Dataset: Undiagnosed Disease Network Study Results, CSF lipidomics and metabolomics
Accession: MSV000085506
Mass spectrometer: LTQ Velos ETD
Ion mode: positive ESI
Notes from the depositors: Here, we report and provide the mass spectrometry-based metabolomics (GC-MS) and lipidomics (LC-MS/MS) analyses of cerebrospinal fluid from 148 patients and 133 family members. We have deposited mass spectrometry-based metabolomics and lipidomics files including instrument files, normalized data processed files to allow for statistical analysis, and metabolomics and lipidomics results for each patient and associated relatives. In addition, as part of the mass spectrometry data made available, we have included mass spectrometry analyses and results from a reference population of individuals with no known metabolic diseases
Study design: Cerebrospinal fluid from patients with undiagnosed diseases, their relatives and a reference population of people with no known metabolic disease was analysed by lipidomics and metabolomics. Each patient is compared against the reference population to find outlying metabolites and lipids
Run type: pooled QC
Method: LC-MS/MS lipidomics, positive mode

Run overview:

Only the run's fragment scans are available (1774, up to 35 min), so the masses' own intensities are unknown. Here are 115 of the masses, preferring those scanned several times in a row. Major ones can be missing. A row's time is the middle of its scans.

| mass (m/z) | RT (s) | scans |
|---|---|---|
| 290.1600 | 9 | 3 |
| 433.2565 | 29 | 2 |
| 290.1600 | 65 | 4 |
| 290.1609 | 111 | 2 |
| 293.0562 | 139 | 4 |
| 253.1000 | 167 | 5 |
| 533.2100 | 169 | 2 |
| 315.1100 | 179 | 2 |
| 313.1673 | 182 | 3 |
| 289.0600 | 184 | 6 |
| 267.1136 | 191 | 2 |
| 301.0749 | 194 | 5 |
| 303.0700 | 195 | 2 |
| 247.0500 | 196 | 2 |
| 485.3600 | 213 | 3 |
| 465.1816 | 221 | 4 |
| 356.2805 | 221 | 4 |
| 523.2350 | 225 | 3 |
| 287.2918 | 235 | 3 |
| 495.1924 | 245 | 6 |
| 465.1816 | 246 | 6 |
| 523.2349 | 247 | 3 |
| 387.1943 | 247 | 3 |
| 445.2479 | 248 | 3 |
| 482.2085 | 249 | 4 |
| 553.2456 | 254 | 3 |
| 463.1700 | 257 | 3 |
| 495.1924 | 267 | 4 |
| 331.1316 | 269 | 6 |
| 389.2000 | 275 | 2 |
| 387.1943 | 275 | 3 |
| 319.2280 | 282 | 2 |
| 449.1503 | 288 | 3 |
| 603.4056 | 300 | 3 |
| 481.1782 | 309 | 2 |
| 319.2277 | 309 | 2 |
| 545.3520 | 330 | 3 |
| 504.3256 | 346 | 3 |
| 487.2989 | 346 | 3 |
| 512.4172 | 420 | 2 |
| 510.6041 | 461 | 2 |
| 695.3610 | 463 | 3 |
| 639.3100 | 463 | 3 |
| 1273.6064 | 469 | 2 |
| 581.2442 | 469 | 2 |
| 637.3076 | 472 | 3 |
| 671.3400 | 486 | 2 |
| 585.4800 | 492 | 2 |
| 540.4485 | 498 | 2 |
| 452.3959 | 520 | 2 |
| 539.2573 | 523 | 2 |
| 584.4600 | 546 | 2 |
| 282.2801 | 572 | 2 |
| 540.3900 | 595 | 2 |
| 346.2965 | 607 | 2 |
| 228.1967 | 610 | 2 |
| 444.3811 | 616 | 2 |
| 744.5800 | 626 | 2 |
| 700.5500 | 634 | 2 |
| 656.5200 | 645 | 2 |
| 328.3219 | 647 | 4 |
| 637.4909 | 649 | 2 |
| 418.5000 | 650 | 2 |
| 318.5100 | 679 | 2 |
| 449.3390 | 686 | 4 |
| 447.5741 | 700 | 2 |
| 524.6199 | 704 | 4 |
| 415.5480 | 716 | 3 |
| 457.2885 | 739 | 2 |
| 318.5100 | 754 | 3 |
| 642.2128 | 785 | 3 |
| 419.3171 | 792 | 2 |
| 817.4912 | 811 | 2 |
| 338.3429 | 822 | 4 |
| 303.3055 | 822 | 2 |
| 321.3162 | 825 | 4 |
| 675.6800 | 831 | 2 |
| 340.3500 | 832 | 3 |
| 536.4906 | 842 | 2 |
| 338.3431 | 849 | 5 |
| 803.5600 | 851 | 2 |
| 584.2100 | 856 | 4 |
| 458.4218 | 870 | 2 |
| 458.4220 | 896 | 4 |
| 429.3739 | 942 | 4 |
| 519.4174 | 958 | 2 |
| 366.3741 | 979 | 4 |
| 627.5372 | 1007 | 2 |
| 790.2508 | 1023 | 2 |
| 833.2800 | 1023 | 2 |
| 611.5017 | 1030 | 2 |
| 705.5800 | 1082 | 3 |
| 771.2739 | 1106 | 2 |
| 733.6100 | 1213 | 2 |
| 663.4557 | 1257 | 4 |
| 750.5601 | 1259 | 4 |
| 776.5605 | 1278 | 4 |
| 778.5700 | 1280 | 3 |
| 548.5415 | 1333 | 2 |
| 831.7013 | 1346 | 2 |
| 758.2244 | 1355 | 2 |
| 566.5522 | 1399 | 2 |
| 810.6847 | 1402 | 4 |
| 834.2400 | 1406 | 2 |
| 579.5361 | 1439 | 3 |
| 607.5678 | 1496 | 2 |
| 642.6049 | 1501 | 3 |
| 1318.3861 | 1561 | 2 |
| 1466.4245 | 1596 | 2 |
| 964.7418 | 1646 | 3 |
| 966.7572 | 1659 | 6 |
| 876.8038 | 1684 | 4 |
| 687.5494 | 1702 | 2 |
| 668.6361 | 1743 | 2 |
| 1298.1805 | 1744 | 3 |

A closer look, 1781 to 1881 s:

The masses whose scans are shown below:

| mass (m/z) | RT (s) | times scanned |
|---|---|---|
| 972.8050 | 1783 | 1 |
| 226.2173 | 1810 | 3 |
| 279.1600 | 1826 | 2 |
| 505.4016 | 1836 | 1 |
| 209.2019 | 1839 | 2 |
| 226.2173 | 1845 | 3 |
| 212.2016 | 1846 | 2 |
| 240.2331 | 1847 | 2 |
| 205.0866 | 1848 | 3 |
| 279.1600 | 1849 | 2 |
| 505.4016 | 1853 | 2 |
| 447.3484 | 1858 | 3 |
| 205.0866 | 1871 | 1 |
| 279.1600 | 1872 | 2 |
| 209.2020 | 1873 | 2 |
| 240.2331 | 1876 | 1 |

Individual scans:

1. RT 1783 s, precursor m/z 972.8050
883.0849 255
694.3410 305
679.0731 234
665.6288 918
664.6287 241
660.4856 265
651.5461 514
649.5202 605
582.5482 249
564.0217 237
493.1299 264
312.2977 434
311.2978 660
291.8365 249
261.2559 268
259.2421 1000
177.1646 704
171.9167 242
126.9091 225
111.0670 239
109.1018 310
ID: The ion is C63H106NO6+.

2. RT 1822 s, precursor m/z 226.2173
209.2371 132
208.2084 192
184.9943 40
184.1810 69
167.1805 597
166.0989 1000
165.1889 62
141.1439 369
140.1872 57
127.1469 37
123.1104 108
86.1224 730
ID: Ion formula probably C14H28NO+. This scan alone may not settle the call.

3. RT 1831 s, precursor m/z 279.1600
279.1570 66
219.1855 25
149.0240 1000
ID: Likely formula C16H22O4 ([M+H]+, ion C16H23O4+).
Peak formulas, by exact mass:
  149.0240 = C8H5O3+
  279.1570 = precursor
Structure candidates for C16H22O4 [M+H]+, most likely first:
  Dibutyl phthalate, CCCCOC(=O)c1ccccc1C(=O)OCCCC 0.35
  Diisobutyl phthalate, CC(C)COC(=O)c1ccccc1C(=O)OCC(C)C 0.06
  Octyl hydrogen phthalate, CCCCCCCCOC(=O)c1ccccc1C(=O)O 0.05
  not listed 0.54

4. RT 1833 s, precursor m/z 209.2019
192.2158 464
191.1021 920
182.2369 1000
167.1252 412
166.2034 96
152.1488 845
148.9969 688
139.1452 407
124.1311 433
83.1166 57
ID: Likely siloxane background ion. This scan alone may not settle the call.

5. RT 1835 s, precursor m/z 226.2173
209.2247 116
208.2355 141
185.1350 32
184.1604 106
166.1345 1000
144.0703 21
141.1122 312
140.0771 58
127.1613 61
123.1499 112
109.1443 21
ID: Ion formula probably C14H28NO+. This scan alone may not settle the call.

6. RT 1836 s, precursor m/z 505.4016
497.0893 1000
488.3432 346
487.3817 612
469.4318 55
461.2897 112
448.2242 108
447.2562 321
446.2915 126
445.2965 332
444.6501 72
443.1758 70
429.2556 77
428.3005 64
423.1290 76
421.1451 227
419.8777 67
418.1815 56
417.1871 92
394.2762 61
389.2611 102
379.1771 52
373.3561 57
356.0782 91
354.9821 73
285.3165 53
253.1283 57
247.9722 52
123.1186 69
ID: Ion formula probably C30H53N2O4+. This scan alone may not settle the call.

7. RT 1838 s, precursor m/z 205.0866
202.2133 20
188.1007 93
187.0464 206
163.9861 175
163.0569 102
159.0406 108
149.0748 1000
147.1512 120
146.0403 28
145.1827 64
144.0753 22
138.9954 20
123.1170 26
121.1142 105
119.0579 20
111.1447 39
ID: Ion formula probably C12H13O3+. This scan alone may not settle the call. Some main peaks are unassigned, so the spectrum may be mixed.

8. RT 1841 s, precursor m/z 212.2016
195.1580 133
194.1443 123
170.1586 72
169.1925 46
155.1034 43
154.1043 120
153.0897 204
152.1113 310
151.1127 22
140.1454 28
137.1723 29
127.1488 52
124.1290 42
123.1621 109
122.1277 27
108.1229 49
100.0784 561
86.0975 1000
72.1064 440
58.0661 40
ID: Likely formula C13H25NO ([M+H]+, ion C13H26NO+).

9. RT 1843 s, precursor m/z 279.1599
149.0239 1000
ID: Likely formula C16H22O4 ([M+H]+, ion C16H23O4+). This scan alone may not settle the call.
Peak formulas, by exact mass:
  149.0239 = C8H5O3+
Structure candidates for C16H22O4 [M+H]+, most likely first:
  Dibutyl phthalate, CCCCOC(=O)c1ccccc1C(=O)OCCCC 0.31
  Diisobutyl phthalate, CC(C)COC(=O)c1ccccc1C(=O)OCC(C)C 0.06
  Octyl hydrogen phthalate, CCCCCCCCOC(=O)c1ccccc1C(=O)O 0.06
  not listed 0.57

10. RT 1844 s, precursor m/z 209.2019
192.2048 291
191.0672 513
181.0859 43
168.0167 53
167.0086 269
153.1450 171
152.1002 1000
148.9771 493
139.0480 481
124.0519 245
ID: Likely siloxane background ion. This scan alone may not settle the call.

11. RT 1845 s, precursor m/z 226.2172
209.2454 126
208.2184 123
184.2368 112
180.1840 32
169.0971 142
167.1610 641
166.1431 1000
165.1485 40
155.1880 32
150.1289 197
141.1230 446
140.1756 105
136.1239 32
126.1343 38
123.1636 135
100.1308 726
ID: Ion formula probably C14H28NO+. This scan alone may not settle the call.

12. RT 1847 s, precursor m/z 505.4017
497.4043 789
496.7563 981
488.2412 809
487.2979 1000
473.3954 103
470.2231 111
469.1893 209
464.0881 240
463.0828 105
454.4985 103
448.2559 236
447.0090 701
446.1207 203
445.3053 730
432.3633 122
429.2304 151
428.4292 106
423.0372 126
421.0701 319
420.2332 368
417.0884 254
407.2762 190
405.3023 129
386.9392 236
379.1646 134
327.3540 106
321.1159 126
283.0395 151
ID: Ion formula probably C30H53N2O4+. This scan alone may not settle the call.

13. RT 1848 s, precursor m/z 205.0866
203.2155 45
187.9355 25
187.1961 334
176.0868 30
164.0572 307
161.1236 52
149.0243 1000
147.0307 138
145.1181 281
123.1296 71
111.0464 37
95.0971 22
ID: The ion is C12H13O3+.

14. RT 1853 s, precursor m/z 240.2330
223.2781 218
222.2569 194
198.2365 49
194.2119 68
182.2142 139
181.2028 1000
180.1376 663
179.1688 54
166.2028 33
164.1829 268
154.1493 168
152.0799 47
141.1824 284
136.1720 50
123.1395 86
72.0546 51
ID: Ion formula probably C15H30NO+. This scan alone may not settle the call.

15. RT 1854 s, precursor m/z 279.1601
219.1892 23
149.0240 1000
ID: Likely formula C16H22O4 ([M+H]+, ion C16H23O4+).
Peak formulas, by exact mass:
  149.0240 = C8H5O3+
Structure candidates for C16H22O4 [M+H]+, most likely first:
  Dibutyl phthalate, CCCCOC(=O)c1ccccc1C(=O)OCCCC 0.35
  Diisobutyl phthalate, CC(C)COC(=O)c1ccccc1C(=O)OCC(C)C 0.07
  Octyl hydrogen phthalate, CCCCCCCCOC(=O)c1ccccc1C(=O)O 0.06
  not listed 0.52

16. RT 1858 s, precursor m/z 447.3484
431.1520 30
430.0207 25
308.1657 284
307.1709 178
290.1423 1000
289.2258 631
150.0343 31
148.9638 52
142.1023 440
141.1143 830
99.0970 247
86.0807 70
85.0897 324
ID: Ion formula probably C28H47O4+. This scan alone may not settle the call. Some main peaks are unassigned, so the spectrum may be mixed.

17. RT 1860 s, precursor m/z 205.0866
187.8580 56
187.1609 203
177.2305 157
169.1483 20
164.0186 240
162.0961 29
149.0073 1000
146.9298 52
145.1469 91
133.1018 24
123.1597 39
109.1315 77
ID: Ion formula probably C12H13O3+. This scan alone may not settle the call. Some main peaks are unassigned, so the spectrum may be mixed.

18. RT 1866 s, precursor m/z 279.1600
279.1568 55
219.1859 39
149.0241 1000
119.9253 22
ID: Likely formula C16H22O4 ([M+H]+, ion C16H23O4+). Class: Benzene and substituted derivatives.
Peak formulas, by exact mass:
  149.0241 = C8H5O3+
Structure candidates for C16H22O4 [M+H]+, most likely first:
  Dibutyl phthalate, CCCCOC(=O)c1ccccc1C(=O)OCCCC 0.35
  Diisobutyl phthalate, CC(C)COC(=O)c1ccccc1C(=O)OCC(C)C 0.07
  Octyl hydrogen phthalate, CCCCCCCCOC(=O)c1ccccc1C(=O)O 0.06
  not listed 0.52

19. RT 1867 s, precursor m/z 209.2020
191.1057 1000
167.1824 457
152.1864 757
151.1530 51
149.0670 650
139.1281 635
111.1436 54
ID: Likely siloxane background ion. This scan alone may not settle the call.

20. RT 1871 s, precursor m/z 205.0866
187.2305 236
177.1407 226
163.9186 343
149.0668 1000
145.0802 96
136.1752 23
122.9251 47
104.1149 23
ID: Ion formula probably C12H13O3+. This scan alone may not settle the call. Some main peaks are unassigned, so the spectrum may be mixed.

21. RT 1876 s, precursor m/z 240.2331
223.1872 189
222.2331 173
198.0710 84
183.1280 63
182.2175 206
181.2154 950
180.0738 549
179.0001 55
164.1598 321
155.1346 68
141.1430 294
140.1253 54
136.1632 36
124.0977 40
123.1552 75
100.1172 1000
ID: Ion formula probably C15H30NO+. This scan alone may not settle the call.

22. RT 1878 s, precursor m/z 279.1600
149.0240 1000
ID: Likely formula C16H22O4 ([M+H]+, ion C16H23O4+).
Peak formulas, by exact mass:
  149.0240 = C8H5O3+
Structure candidates for C16H22O4 [M+H]+, most likely first:
  Dibutyl phthalate, CCCCOC(=O)c1ccccc1C(=O)OCCCC 0.35
  Diisobutyl phthalate, CC(C)COC(=O)c1ccccc1C(=O)OCC(C)C 0.06
  Octyl hydrogen phthalate, CCCCCCCCOC(=O)c1ccccc1C(=O)O 0.06
  not listed 0.53

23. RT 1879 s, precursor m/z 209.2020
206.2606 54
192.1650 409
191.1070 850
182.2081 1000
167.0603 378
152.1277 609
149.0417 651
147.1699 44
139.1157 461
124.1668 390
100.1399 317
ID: Likely siloxane background ion. This scan alone may not settle the call.

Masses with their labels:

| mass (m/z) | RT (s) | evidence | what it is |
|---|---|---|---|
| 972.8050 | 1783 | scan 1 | probably C63H106NO6+ |
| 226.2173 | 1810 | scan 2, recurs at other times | tentatively C14H28NO+ (perhaps background, or a peak's tail) |
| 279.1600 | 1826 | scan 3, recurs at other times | probably C16H22O4 [M+H]+ (perhaps background, or a peak's tail) |
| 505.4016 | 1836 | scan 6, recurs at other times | tentatively C30H53N2O4+ (perhaps background, or a peak's tail) |
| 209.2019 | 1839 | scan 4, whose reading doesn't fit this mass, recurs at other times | unknown (perhaps background, or a peak's tail) |
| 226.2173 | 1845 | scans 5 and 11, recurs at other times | tentatively C14H28NO+ (perhaps background, or a peak's tail) |
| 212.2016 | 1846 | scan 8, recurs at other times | probably C13H25NO [M+H]+ (perhaps background, or a peak's tail) |
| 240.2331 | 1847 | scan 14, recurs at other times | tentatively C15H30NO+ (perhaps background, or a peak's tail) |
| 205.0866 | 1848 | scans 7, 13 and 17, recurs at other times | tentatively C12H13O3+ (the spectrum may be mixed) (perhaps background, or a peak's tail) |
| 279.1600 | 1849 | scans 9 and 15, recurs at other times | probably C16H22O4 [M+H]+ (perhaps background, or a peak's tail) |
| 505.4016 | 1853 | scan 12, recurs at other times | tentatively C30H53N2O4+ (perhaps background, or a peak's tail) |
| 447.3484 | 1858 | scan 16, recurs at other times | tentatively C28H47O4+ (the spectrum may be mixed) (perhaps background, or a peak's tail) |
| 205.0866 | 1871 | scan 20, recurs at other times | tentatively C12H13O3+ (the spectrum may be mixed) (perhaps background, or a peak's tail) |
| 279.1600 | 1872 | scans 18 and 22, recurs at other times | probably C16H22O4 [M+H]+ (perhaps background, or a peak's tail) |
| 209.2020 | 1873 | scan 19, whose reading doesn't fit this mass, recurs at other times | unknown (perhaps background, or a peak's tail) |
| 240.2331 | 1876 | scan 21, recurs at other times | tentatively C15H30NO+ (perhaps background, or a peak's tail) |